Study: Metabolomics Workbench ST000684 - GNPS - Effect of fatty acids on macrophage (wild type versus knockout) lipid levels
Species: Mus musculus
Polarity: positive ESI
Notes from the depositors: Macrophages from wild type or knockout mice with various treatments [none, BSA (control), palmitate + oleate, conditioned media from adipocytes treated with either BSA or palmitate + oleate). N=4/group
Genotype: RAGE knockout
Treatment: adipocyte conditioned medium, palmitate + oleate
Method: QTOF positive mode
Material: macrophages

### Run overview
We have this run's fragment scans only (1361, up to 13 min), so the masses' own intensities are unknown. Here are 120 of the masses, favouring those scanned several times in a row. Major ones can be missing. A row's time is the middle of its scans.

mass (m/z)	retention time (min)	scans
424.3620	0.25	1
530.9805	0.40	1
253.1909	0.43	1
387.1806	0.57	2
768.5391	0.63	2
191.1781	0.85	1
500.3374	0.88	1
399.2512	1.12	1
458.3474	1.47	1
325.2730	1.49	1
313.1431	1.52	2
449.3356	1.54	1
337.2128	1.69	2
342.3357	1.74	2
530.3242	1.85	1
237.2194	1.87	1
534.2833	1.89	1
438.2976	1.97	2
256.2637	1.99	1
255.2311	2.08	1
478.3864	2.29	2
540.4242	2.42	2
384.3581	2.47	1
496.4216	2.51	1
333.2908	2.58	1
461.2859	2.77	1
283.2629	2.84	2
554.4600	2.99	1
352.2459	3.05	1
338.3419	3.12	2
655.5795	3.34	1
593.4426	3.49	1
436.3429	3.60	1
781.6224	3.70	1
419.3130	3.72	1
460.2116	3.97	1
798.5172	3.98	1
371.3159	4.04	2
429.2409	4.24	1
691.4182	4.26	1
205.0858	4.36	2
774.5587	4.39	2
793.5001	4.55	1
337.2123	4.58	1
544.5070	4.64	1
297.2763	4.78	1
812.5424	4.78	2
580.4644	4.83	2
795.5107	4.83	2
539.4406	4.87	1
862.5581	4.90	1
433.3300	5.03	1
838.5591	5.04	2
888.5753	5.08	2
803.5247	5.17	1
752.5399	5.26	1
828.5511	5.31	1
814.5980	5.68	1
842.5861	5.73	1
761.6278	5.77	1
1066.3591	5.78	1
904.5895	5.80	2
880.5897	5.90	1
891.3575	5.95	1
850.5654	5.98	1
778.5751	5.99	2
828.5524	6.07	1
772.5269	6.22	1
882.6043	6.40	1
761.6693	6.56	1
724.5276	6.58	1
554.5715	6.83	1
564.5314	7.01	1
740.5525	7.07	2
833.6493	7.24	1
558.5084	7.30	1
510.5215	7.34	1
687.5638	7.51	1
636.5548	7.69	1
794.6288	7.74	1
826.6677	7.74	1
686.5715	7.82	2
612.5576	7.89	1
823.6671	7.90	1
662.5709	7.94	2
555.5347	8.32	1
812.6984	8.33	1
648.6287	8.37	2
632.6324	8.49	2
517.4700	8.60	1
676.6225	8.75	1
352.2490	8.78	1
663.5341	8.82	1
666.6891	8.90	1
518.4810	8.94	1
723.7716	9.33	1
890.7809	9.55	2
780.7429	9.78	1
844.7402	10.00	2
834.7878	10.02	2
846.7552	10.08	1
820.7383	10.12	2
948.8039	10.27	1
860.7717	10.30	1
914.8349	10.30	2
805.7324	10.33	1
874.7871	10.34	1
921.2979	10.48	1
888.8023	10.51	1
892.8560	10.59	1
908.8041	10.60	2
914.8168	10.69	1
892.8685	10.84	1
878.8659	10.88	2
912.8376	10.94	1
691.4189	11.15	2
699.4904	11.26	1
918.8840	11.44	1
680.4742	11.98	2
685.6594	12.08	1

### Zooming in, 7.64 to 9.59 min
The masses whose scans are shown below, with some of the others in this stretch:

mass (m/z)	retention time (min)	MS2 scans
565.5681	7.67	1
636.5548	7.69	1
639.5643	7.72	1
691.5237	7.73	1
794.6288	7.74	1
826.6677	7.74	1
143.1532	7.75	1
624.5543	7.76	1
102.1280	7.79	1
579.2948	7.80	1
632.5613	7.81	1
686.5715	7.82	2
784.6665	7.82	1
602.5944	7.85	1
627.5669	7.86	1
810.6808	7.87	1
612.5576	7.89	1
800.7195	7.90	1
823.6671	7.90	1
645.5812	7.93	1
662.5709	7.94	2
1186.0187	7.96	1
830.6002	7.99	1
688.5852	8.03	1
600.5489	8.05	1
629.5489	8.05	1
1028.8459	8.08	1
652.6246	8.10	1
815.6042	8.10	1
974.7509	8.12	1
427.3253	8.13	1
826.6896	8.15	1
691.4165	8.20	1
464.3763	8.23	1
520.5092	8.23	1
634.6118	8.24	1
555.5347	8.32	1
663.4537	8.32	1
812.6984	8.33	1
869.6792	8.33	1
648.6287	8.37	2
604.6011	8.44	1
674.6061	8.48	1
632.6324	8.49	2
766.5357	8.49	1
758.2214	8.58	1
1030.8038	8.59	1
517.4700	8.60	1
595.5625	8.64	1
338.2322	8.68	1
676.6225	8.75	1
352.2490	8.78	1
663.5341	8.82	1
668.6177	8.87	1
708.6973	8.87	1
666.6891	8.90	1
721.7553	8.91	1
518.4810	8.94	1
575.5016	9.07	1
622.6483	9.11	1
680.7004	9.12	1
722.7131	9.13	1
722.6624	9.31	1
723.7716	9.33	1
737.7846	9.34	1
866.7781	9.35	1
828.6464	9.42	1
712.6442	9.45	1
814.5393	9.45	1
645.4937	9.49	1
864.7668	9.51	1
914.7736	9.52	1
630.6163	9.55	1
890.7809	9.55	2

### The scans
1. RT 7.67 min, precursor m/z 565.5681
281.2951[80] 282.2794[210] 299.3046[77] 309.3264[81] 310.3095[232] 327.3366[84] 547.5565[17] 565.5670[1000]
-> [M+H]+ of C36H72N2O2; probably N-[2-(hexadecanoylamino)ethyl]octadecanamide, CCCCCCCCCCCCCCCCCC(=O)NCCNC(=O)CCCCCCCCCCCCCCC or a near isomer. Likely class: Fatty Acyls.
Peak formulas, by exact mass: 281.2951 C18H37N2+ | 282.2794 C18H36NO+ | 299.3046 C18H39N2O+ | 309.3264 C20H41N2+ | 310.3095 C20H40NO+ | 327.3366 C20H43N2O+ | 547.5565 C36H71N2O+ | 565.5670 precursor

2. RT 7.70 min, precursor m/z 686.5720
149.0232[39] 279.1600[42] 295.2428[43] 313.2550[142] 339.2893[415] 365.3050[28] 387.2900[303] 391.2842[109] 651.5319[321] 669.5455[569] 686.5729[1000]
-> Lipid: DG 18:1_22:5 (C43H72O5, [M+NH4]+). Double-bond positions are not determined.
Peak formulas, by exact mass: 149.0232 C8H5O3+ | 279.1600 C16H23O4+ | 295.2428 C22H31+ | 339.2893 C21H39O3+ | 365.3050 C23H41O3+ | 387.2900 C25H39O3+ | 391.2842 C24H39O4+ | 651.5319 C43H71O4+ | 669.5455 C43H73O5+ | 686.5729 precursor

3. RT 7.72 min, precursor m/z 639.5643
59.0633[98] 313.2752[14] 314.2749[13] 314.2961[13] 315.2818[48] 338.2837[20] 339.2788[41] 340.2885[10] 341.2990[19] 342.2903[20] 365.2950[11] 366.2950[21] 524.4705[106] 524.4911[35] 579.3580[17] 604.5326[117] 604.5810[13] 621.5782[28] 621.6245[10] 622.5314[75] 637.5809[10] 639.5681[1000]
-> Tentative composition C38H75N2O5+. This ion alone may not settle the call.
Peak formulas, by exact mass: 313.2752 C19H37O3+ | 314.2961 C23H38+• | 338.2837 C24H36N+ | 339.2788 C23H35N2+ | 342.2903 C24H38O+• | 524.4705 C35H60N2O+• | 604.5326 C38H70NO4+ | 639.5681 precursor

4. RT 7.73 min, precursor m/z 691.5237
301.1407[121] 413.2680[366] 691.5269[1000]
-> Tentative composition C43H72NaO5+.
Peak formulas, by exact mass: 301.1407 C16H22NaO4+ | 691.5269 precursor

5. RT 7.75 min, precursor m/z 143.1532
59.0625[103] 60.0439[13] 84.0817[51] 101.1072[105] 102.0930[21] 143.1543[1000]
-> Likely formula C8H18N2 ([M+H]+, ion C8H19N2+). Likely class: Organonitrogen compounds.
Peak formulas, by exact mass: 84.0817 C5H10N+ | 101.1072 C5H13N2+ | 143.1543 precursor
Possible structures for C8H18N2 [M+H]+ (probability): N,N'-di(propan-2-yl)ethene-1,2-diamine, CC(C)NC=CNC(C)C: 6% | N,N'-di(propan-2-yl)ethanimidamide, CC(=NC(C)C)NC(C)C: 6% | other: 88%

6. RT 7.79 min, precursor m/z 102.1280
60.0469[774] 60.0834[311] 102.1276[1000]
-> Tentative composition C6H16N+.

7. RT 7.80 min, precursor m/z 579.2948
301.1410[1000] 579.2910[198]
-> The ion is C32H44NaO8+. A better scan would help confirm this.
Peak formulas, by exact mass: 301.1410 C16H22NaO4+ | 579.2910 precursor

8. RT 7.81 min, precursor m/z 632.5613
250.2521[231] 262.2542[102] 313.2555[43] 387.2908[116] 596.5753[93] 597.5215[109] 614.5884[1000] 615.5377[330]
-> Tentative composition C40H74NO4+.

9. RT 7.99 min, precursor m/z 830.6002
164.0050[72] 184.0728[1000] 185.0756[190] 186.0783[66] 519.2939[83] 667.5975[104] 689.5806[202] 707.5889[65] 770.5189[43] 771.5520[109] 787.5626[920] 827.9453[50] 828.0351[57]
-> Tentative composition C47H86NNaO7P+. This ion alone may not settle the call.
Peak formulas, by exact mass: 689.5806 C45H78NaO3+ | 771.5520 C44H79NNaO6P+• | 787.5626 C45H81NaO7P+

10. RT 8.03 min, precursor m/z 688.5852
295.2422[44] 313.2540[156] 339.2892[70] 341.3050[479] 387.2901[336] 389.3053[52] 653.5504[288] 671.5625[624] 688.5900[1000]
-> diacylglycerol; DG 18:0_22:5; C43H74O5; [M+NH4]+.
Peak formulas, by exact mass: 295.2422 C22H31+ | 313.2540 C22H33O+ | 339.2892 C21H39O3+ | 341.3050 C21H41O3+ | 387.2901 C25H39O3+ | 389.3053 C25H41O3+ | 653.5504 C43H73O4+ | 671.5625 C43H75O5+ | 688.5900 precursor

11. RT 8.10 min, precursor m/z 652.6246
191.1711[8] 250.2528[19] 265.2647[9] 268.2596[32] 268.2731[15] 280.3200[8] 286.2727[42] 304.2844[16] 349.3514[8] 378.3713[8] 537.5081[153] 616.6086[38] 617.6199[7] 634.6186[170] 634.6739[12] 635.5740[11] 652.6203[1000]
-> The ion is C41H82NO4+.

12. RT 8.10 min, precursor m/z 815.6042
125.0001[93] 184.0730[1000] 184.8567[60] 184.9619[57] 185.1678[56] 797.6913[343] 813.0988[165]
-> Likely the lipid SM 43:8;O2 (C48H83N2O6P, [M+H]+).
Peak formulas, by exact mass: 125.0001 C2H6O4P+ | 184.0730 C5H15NO4P+

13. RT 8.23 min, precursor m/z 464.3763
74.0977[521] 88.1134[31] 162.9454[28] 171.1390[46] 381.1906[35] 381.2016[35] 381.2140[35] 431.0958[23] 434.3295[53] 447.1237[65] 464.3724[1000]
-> Tentative composition C28H50NO4+. A better scan would help confirm this.

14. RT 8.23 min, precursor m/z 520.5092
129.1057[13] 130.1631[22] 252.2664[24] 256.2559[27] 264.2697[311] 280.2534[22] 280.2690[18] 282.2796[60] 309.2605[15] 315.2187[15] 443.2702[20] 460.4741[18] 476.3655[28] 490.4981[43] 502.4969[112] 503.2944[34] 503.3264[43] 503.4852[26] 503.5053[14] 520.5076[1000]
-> [M+H-H2O]+ of Cer 18:1;O2/16:0, C34H67NO3 (rule-based lipid annotation). Double-bond positions are not determined.
Peak formulas, by exact mass: 264.2697 C18H34N+ | 282.2796 C18H36NO+ | 490.4981 C33H64NO+ | 502.4969 C34H64NO+ | 520.5076 precursor

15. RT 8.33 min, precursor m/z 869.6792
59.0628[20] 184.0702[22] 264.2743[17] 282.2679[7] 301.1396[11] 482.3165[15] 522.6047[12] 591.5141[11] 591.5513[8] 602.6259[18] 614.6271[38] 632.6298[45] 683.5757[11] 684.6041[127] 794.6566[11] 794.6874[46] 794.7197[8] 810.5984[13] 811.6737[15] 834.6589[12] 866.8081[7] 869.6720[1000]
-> Tentative composition C49H94N2O8P+. This ion alone may not settle the call.

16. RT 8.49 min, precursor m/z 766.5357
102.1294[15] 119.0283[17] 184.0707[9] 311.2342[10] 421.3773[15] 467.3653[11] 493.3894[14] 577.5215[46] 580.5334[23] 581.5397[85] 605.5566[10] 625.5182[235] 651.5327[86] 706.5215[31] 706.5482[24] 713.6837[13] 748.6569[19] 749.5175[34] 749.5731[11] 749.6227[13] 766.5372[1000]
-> phosphatidylethanolamine; PE 38:5; C43H76NO8P; [M+H]+. Only the total of carbons and double bonds is known.
Peak formulas, by exact mass: 311.2342 C15H36O4P+ | 467.3653 C28H52O3P+ | 493.3894 C30H53O5+ | 625.5182 C41H69O4+ | 651.5327 C39H74NO4P+• | 766.5372 precursor

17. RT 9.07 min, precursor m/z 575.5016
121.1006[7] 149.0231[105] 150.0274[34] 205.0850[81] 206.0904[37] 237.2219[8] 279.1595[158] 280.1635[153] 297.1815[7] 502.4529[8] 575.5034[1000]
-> Tentative formulas, best first: C35H68NaO4+, score 0.13. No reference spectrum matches.

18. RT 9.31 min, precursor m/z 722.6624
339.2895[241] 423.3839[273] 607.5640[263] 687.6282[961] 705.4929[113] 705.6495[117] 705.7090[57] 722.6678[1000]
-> [M+NH4]+ of DG 18:1_24:1, C45H84O5 (rule-based lipid annotation).
Peak formulas, by exact mass: 339.2895 C21H39O3+ | 423.3839 C27H51O3+ | 607.5640 C39H75O4+ | 687.6282 C45H83O4+ | 722.6678 precursor

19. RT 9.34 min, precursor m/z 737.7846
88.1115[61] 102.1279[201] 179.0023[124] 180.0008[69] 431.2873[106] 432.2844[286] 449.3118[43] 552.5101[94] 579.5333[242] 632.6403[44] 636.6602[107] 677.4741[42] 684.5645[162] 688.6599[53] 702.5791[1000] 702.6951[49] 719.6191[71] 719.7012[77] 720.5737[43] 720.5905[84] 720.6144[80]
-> Fragments with one fitting formula: 102.1279 C6H16N+, 88.1115 C5H14N+. No confident formula. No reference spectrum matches.

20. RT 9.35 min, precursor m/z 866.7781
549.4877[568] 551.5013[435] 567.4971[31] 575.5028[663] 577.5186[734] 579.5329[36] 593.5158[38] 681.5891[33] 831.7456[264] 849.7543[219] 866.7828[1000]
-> Likely formula C53H100O7 ([M+NH4]+, ion C53H104NO7+). Likely class: Glycerolipids.
Peak formulas, by exact mass: 549.4877 C35H65O4+ | 551.5013 C35H67O4+ | 567.4971 C35H67O5+ | 577.5186 C37H69O4+ | 579.5329 C37H71O4+ | 593.5158 C37H69O5+ | 831.7456 C53H99O6+ | 849.7543 C53H101O7+ | 866.7828 precursor

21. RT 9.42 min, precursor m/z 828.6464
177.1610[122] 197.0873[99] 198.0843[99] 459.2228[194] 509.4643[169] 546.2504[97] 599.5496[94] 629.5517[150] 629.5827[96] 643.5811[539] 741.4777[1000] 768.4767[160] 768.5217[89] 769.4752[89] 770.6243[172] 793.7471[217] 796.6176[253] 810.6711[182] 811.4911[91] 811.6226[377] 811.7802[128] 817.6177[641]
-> Neutral losses: NH3 to 811.6226, CH4O to 796.6176. No confident formula. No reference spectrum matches.

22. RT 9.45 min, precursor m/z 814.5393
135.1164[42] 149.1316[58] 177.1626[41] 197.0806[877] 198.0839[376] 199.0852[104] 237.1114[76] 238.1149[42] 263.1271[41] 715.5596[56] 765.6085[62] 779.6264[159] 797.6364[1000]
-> Tentative composition C47H77NO8P+.

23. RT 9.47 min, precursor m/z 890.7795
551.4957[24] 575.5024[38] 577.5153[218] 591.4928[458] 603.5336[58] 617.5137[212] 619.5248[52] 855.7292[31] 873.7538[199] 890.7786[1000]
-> The ion is C55H104NO7+.
Peak formulas, by exact mass: 575.5024 C37H67O4+ | 577.5153 C37H69O4+ | 603.5336 C39H71O4+ | 617.5137 C39H69O5+ | 873.7538 C55H101O7+ | 890.7786 precursor

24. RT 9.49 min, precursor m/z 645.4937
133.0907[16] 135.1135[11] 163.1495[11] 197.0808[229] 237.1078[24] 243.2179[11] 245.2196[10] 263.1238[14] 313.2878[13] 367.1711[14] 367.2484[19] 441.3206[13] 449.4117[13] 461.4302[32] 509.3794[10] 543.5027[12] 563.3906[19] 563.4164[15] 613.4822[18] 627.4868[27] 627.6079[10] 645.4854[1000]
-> Tentative formulas, best first: C35H70N2O6P+, score 0.44. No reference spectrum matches.

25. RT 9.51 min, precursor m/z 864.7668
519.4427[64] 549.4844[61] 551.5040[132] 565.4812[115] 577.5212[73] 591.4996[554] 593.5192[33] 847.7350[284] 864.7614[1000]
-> Tentative composition C53H102NO7+.
Peak formulas, by exact mass: 519.4427 C33H59O4+ | 549.4844 C35H65O4+ | 551.5040 C35H67O4+ | 565.4812 C35H65O5+ | 577.5212 C37H69O4+ | 591.4996 C37H67O5+ | 847.7350 C53H99O7+ | 864.7614 precursor

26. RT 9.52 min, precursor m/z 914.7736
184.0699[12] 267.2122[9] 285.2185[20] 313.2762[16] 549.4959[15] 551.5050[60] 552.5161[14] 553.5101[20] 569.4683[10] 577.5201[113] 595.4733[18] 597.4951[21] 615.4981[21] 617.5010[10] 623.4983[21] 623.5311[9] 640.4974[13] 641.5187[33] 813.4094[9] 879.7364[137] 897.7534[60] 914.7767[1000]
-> Tentative composition C55H105NNaO7+. This ion alone may not settle the call.
Peak formulas, by exact mass: 267.2122 C20H27+ | 285.2185 C18H30NaO+ | 313.2762 C22H35N+• | 551.5050 C35H67O4+ | 577.5201 C37H69O4+ | 615.4981 C37H68NaO5+ | 897.7534 C55H102NaO7+ | 914.7767 precursor

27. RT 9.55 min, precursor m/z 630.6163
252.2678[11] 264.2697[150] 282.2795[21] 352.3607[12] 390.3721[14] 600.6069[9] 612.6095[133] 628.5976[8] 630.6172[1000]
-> Level 3: Cer 18:1;O2/24:1 | C42H81NO3 | [M+H-H2O]+.
Peak formulas, by exact mass: 252.2678 C17H34N+ | 264.2697 C18H34N+ | 282.2795 C18H36NO+ | 390.3721 C26H48NO+ | 600.6069 C41H78NO+ | 612.6095 C42H78NO+ | 630.6172 precursor

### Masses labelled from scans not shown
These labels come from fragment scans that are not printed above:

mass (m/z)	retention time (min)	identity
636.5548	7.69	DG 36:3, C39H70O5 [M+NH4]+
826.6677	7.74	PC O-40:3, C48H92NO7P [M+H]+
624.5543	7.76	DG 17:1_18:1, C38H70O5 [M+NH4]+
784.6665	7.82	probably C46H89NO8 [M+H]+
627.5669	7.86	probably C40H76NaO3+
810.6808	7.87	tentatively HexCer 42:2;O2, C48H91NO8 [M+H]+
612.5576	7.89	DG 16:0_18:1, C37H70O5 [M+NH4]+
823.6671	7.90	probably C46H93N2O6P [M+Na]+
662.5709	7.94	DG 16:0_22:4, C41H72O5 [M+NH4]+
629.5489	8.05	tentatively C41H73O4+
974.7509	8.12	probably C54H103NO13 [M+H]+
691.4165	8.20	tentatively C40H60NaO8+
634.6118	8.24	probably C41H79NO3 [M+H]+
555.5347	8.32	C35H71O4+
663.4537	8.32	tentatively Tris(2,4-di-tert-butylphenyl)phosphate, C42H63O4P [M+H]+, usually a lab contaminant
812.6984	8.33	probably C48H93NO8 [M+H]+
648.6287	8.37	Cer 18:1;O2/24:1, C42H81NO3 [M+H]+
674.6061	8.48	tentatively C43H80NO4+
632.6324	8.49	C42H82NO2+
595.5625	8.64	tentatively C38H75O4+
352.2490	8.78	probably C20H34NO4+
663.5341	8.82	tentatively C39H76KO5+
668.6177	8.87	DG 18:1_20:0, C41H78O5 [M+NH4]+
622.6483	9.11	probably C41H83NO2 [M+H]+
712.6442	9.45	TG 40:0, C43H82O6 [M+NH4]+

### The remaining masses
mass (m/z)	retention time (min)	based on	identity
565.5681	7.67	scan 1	likely N-[2-(hexadecanoylamino)ethyl]octadecanamide or an isomer, C36H72N2O2 [M+H]+, usually a lab contaminant
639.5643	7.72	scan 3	tentatively C38H75N2O5+
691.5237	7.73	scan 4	tentatively C43H72NaO5+
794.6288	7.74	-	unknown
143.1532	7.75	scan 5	probably C8H18N2 [M+H]+
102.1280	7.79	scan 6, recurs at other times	tentatively C6H16N+ (perhaps background, or a peak's tail)
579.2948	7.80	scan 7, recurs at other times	probably C32H44NaO8+ (perhaps background, or a peak's tail)
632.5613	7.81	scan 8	tentatively C40H74NO4+
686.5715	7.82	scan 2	DG 18:1_22:5, C43H72O5 [M+NH4]+
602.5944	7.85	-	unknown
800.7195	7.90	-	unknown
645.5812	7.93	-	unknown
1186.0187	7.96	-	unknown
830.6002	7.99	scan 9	tentatively C47H86NNaO7P+
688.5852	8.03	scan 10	DG 18:0_22:5, C43H74O5 [M+NH4]+
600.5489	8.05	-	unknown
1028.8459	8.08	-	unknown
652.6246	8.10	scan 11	probably C41H82NO4+
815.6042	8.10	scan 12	likely SM 43:8;O2, C48H83N2O6P [M+H]+
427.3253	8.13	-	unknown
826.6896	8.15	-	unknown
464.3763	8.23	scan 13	tentatively C28H50NO4+
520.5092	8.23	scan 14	Cer 18:1;O2/16:0, C34H67NO3 [M+H-H2O]+
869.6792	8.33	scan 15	tentatively C49H94N2O8P+
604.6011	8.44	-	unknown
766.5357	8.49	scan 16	PE 38:5, C43H76NO8P [M+H]+
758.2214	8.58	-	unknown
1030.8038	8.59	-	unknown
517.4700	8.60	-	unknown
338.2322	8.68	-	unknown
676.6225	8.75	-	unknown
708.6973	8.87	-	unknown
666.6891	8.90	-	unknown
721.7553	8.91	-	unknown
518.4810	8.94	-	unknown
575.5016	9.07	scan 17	unknown
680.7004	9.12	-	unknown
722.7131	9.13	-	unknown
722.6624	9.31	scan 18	DG 18:1_24:1, C45H84O5 [M+NH4]+
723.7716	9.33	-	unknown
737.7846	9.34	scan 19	unknown
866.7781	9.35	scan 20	probably C53H100O7 [M+NH4]+
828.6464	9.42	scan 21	unknown
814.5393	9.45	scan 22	tentatively C47H77NO8P+
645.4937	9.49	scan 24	unknown
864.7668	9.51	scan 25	tentatively C53H102NO7+
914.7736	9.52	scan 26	tentatively C55H105NNaO7+
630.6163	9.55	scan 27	Cer 18:1;O2/24:1, C42H81NO3 [M+H-H2O]+
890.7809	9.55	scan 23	C55H104NO7+